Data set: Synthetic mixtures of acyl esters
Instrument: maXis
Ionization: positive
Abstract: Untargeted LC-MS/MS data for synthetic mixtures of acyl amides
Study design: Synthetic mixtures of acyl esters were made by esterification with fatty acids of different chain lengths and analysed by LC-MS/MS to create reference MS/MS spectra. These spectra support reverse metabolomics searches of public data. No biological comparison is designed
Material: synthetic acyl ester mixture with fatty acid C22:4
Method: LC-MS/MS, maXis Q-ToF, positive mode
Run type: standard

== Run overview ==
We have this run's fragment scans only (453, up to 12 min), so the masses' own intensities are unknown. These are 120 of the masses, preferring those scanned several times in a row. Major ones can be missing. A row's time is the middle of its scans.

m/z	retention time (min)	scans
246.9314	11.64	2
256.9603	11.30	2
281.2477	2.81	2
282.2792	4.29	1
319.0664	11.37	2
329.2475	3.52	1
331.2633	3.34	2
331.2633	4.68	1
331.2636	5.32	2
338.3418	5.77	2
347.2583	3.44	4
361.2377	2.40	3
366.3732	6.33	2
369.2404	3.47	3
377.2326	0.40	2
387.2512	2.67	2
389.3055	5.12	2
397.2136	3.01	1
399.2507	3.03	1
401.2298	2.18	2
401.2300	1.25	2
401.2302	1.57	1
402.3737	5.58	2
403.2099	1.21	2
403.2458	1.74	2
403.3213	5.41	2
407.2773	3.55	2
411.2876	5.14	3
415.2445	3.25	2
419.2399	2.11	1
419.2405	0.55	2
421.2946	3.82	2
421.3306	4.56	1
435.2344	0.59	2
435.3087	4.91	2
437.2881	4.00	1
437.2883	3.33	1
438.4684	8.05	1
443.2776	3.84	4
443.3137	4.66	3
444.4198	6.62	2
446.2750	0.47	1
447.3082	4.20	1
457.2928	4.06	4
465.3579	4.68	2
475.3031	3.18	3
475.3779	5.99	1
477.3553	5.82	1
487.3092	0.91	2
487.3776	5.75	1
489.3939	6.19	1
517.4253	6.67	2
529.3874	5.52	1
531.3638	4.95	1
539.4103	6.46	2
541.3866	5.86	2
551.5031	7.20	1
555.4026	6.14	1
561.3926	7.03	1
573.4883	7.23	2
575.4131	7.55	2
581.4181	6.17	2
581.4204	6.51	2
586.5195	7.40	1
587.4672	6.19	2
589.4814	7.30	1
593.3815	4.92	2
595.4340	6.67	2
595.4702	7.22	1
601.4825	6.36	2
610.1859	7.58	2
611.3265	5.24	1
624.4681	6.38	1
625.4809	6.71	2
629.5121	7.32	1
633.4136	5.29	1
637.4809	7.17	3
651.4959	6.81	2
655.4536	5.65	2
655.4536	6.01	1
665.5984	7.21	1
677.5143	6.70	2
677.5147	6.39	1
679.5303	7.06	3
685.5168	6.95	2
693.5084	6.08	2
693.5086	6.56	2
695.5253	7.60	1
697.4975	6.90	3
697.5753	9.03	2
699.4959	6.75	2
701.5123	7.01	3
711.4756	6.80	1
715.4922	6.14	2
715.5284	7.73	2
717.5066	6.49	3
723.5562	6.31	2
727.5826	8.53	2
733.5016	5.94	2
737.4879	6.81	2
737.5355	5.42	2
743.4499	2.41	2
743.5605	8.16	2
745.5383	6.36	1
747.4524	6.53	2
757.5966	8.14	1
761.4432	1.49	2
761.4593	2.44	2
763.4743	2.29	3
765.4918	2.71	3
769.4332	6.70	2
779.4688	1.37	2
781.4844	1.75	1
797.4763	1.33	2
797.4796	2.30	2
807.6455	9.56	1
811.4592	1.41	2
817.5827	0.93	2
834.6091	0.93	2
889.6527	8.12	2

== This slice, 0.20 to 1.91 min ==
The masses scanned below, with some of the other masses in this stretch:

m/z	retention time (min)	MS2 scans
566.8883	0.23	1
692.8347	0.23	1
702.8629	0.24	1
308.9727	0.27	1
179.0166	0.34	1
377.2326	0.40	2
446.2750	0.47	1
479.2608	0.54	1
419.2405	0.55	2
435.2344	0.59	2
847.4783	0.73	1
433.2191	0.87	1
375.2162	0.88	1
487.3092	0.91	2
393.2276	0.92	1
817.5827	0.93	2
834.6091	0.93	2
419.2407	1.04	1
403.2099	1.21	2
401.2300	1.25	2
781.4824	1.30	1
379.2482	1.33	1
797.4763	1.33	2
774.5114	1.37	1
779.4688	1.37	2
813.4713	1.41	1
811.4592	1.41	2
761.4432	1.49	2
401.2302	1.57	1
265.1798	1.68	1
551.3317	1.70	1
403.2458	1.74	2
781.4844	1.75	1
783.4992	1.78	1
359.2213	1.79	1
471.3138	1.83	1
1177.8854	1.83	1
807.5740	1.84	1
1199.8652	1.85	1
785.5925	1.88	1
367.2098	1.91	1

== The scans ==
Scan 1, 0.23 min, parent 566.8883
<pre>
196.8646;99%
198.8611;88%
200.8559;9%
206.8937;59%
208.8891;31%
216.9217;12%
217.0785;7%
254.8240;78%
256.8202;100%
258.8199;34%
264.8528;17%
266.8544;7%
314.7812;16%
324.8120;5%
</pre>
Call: Likely salt cluster ion.

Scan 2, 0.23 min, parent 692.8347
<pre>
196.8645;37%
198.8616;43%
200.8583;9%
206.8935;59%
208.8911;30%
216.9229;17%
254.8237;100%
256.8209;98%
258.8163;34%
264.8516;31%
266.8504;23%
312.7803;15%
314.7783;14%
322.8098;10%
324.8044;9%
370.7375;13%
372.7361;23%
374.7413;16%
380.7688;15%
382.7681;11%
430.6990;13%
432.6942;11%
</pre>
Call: Likely inorganic or metal-containing ion.

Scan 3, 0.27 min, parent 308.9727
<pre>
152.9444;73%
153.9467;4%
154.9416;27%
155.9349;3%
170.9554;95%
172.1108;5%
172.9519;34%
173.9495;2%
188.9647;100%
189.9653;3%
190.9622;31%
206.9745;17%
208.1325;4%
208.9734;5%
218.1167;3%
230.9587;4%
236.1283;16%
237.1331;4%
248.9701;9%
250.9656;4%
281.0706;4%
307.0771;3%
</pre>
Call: Likely inorganic or metal-containing ion.

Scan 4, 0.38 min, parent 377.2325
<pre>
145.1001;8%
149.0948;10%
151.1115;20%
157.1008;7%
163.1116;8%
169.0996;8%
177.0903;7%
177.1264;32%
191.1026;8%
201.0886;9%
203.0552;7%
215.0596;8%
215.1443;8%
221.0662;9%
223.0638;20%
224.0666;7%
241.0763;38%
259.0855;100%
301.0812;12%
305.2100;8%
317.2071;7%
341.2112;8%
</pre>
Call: Likely formula C22H32O5 ([M+H]+, ion C22H33O5+). Some main peaks are unassigned, so the spectrum may be mixed.

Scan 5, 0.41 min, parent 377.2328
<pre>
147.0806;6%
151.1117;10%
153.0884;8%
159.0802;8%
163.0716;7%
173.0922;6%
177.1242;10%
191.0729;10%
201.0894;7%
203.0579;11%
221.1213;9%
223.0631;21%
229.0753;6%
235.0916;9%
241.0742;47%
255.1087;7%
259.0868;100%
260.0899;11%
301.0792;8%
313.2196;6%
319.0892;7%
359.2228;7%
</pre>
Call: Ion formula probably C22H33O5+. Some main peaks are unassigned, so the spectrum may be mixed.

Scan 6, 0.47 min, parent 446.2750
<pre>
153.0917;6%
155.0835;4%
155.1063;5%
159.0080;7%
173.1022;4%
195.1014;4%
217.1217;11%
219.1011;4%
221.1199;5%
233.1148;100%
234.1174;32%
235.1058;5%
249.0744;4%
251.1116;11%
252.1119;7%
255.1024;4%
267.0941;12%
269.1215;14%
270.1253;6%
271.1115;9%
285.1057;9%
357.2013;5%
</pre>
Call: Ion formula probably C22H40NO8+. Some main peaks are unassigned, so the spectrum may be mixed.

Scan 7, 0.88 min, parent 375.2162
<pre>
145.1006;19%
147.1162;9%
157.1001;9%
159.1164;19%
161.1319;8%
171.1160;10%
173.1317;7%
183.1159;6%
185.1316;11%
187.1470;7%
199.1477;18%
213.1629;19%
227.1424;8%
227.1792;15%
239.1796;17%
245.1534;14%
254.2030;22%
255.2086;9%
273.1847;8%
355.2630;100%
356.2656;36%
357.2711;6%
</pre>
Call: Ion formula probably C22H31O5+. This ion alone may not settle the call.
Peaks:
- 157.1001 C12H13+
- 159.1164 C12H15+
- 161.1319 C12H17+
- 171.1160 C13H15+
- 173.1317 C13H17+
- 183.1159 C14H15+
- 185.1316 C14H17+
- 187.1470 C14H19+
- 199.1477 C15H19+
- 213.1629 C16H21+
- 227.1424 C16H19O+
- 227.1792 C17H23+
- 239.1796 C18H23+
- 245.1534 C16H21O2+
- 254.2030 C19H26+•
- 273.1847 C18H25O2+

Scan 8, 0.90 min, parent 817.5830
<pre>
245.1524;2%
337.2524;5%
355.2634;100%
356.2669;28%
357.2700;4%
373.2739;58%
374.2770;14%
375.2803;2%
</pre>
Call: Ion formula C48H81O10+; adduct and structure open. Class: Steroids and steroid derivatives.
Peaks:
- 337.2524 C24H33O+
- 355.2634 C24H35O2+
- 373.2739 C24H37O3+

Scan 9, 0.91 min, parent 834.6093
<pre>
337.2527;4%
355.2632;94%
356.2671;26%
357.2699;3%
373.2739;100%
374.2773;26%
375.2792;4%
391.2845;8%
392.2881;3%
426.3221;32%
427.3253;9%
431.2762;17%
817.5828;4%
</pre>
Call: Ion formula C48H84NO10+; adduct and structure open. Class: Steroids and steroid derivatives.
Peaks:
- 337.2527 C24H33O+
- 355.2632 C24H35O2+
- 373.2739 C24H37O3+
- 391.2845 C24H39O4+

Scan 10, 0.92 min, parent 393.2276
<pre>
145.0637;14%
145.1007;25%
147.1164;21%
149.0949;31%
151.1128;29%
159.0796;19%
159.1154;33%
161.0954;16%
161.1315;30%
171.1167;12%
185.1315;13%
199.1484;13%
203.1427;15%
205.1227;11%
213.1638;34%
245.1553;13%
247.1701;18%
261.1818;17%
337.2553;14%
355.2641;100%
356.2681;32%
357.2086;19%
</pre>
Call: Ion formula probably C22H33O6+.

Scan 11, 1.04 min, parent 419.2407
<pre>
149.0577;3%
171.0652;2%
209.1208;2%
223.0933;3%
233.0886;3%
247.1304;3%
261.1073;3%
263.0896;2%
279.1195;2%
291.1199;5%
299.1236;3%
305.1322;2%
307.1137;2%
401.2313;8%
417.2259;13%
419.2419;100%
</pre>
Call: Ion formula probably C22H36NaO6+.

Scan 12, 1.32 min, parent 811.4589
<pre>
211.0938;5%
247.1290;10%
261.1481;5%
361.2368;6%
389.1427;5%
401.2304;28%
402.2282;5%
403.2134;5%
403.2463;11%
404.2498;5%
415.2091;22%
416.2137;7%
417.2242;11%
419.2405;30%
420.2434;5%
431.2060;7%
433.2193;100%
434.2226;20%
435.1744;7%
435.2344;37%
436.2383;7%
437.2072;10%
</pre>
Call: Ion formula probably C44H68NaO12+. This scan alone may not settle the call.
Peaks:
- 211.0938 C9H16NaO4+
- 247.1290 C13H20NaO3+
- 261.1481 C16H21O3+
- 361.2368 C22H33O4+
- 389.1427 C17H25O10+
- 401.2304 C24H33O5+
- 403.2463 C24H35O5+
- 415.2091 C22H32NaO6+
- 417.2242 C22H34NaO6+
- 419.2405 C22H36NaO6+
- 431.2060 C24H31O7+
- 433.2193 C22H34NaO7+
- 435.1744 C33H23O+
- 435.2344 C22H36NaO7+

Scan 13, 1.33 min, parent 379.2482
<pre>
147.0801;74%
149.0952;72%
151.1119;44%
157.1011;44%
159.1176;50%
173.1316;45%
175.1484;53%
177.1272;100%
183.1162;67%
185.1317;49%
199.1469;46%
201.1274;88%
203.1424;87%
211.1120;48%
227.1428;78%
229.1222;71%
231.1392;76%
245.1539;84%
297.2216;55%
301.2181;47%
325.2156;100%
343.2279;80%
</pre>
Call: Ion formula C22H35O5+; adduct and structure open.
Peaks:
- 147.0801 C10H11O+
- 149.0952 C10H13O+
- 151.1119 C10H15O+
- 157.1011 C12H13+
- 173.1316 C13H17+
- 175.1484 C13H19+
- 177.1272 C12H17O+
- 183.1162 C14H15+
- 185.1317 C14H17+
- 199.1469 C15H19+
- 201.1274 C14H17O+
- 203.1424 C14H19O+
- 245.1539 C16H21O2+
- 297.2216 C21H29O+
- 325.2156 C22H29O2+ loss of 3 H2O

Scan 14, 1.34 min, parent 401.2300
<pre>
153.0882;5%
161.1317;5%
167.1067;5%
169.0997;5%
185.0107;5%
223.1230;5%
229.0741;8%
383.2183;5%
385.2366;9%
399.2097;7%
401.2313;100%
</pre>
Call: Ion formula probably C22H34NaO5+.

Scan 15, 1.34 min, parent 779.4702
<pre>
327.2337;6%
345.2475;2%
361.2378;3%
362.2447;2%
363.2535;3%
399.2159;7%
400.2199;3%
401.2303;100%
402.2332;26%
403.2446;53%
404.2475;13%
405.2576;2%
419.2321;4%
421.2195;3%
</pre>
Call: Ion formula probably C44H68NaO10+.
Peaks:
- 399.2159 C24H31O5+
- 401.2303 C24H33O5+
- 403.2446 C22H36NaO5+

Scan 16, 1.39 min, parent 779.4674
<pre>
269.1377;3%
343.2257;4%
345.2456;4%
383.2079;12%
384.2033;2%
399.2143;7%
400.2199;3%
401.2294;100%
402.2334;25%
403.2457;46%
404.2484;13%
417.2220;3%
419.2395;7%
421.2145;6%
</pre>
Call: Ion formula probably C44H68NaO10+.
Peaks:
- 343.2257 C22H31O3+
- 399.2143 C22H32NaO5+
- 401.2294 C22H34NaO5+
- 403.2457 C22H36NaO5+
- 419.2395 C22H36NaO6+
- 421.2145 C30H29O2+

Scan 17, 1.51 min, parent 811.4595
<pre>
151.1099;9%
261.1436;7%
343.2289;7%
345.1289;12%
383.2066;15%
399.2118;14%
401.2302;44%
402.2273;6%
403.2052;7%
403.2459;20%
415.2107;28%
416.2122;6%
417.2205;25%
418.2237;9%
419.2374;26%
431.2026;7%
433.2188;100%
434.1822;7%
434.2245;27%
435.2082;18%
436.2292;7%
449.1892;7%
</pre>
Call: Ion formula probably C44H68NaO12+.
Peaks:
- 151.1099 C8H16NaO+
- 383.2066 C20H31O7+
- 403.2052 C30H27O+
- 403.2459 C24H35O5+
- 415.2107 C24H31O6+
- 417.2205 C31H29O+
- 431.2026 C22H32NaO7+
- 433.2188 C22H34NaO7+

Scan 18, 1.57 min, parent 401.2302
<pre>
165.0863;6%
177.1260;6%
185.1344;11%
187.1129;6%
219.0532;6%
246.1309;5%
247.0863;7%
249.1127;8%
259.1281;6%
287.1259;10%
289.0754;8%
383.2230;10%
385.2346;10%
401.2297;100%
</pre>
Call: Ion formula probably C22H34NaO5+.

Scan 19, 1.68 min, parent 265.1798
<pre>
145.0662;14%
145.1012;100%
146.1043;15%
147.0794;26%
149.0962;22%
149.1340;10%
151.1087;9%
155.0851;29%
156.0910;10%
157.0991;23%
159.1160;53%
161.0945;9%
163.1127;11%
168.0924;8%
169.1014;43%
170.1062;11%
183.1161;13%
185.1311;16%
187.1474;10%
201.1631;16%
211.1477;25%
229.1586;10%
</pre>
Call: Ion formula C16H25O3+; adduct and structure open.
Peaks:
- 147.0794 C10H11O+
- 149.0962 C10H13O+
- 159.1160 C12H15+
- 169.1014 C13H13+
- 183.1161 C14H15+
- 187.1474 C14H19+ loss of C2H6O3
- 201.1631 C15H21+ loss of CH2O2 + H2O
- 211.1477 C16H19+ loss of 3 H2O
- 229.1586 C16H21O+ loss of 2 H2O

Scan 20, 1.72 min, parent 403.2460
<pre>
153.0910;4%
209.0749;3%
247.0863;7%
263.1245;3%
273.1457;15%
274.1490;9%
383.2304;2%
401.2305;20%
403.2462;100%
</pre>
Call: Likely formula C22H36O5 ([M+Na]+, ion C22H36NaO5+).

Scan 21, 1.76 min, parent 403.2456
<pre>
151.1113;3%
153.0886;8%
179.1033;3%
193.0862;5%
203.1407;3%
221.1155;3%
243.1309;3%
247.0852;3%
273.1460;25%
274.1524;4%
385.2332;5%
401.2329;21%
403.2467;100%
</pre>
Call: Likely formula C22H36O5 ([M+Na]+, ion C22H36NaO5+).
Peaks:
- 151.1113 C10H15O+
- 153.0886 C7H14NaO2+
- 179.1033 C9H16NaO2+
- 193.0862 C11H13O3+
- 203.1407 C12H20NaO+
- 273.1460 C15H22NaO3+
- 274.1524 C15H23NaO3+•
- 385.2332 C22H34NaO4+ loss of H2O
- 403.2467 precursor

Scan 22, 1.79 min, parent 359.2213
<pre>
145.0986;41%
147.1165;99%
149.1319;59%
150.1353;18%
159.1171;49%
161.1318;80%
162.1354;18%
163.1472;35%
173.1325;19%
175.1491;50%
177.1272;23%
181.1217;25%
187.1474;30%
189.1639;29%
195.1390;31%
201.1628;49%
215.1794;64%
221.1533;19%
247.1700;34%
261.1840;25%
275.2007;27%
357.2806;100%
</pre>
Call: Ion formula probably C22H31O4+.
Peaks:
- 149.1319 C11H17+
- 159.1171 C12H15+
- 161.1318 C12H17+
- 163.1472 C12H19+
- 173.1325 C13H17+
- 177.1272 C12H17O+
- 181.1217 C11H17O2+
- 187.1474 C14H19+
- 189.1639 C14H21+
- 201.1628 C15H21+
- 215.1794 C16H23+
- 221.1533 C14H21O2+
- 261.1840 C17H25O2+ loss of C5H6O2
- 275.2007 C18H27O2+ loss of C4H4O2

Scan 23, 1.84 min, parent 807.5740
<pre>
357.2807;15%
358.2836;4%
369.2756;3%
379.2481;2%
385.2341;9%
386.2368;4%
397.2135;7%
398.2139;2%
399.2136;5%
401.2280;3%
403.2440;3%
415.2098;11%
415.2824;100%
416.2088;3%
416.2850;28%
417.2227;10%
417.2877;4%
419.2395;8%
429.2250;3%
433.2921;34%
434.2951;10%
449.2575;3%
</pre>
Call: Ion formula C48H80NaO8+; adduct and structure open. Class: Steroids and steroid derivatives.
Peaks:
- 385.2341 C22H34NaO4+
- 399.2136 C22H32NaO5+
- 415.2098 C24H31O6+
- 415.2824 C26H39O4+
- 417.2227 C22H34NaO6+
- 419.2395 C22H36NaO6+
- 433.2921 C24H42NaO5+

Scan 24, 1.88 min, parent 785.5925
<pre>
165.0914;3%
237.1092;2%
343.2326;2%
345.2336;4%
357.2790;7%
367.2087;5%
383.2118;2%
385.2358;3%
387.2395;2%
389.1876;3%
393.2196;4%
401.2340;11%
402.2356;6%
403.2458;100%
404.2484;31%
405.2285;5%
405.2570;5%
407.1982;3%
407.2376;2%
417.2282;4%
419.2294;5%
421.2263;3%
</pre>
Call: Ion formula probably C48H81O8+.

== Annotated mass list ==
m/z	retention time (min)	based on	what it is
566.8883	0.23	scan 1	probably a salt cluster ion
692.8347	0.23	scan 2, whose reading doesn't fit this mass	unassigned
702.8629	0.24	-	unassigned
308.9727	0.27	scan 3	probably an inorganic or metal-containing ion
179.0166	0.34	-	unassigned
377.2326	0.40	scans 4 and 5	probably C22H32O5 [M+H]+ (the spectrum may be mixed)
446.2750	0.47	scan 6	tentatively C22H40NO8+ (the spectrum may be mixed)
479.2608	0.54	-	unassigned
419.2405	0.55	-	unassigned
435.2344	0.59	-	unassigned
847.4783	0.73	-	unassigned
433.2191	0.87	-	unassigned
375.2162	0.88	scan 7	tentatively C22H31O5+
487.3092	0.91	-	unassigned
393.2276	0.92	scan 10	tentatively C22H33O6+
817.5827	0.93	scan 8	C48H81O10+
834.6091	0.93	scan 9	C48H84NO10+
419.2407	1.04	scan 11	tentatively C22H36NaO6+
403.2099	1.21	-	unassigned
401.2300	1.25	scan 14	tentatively C22H34NaO5+
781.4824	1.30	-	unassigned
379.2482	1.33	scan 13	C22H35O5+
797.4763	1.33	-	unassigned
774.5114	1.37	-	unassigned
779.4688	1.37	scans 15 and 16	tentatively C44H68NaO10+
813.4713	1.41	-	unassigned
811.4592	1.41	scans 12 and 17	tentatively C44H68NaO12+
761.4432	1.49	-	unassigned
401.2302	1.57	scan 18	tentatively C22H34NaO5+
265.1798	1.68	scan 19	C16H25O3+
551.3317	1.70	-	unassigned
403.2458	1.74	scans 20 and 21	probably C22H36O5 [M+Na]+
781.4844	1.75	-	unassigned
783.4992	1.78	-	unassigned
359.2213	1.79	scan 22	tentatively C22H31O4+
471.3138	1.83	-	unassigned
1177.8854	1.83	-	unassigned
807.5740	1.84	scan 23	C48H80NaO8+
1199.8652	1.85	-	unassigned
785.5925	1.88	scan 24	tentatively C48H81O8+
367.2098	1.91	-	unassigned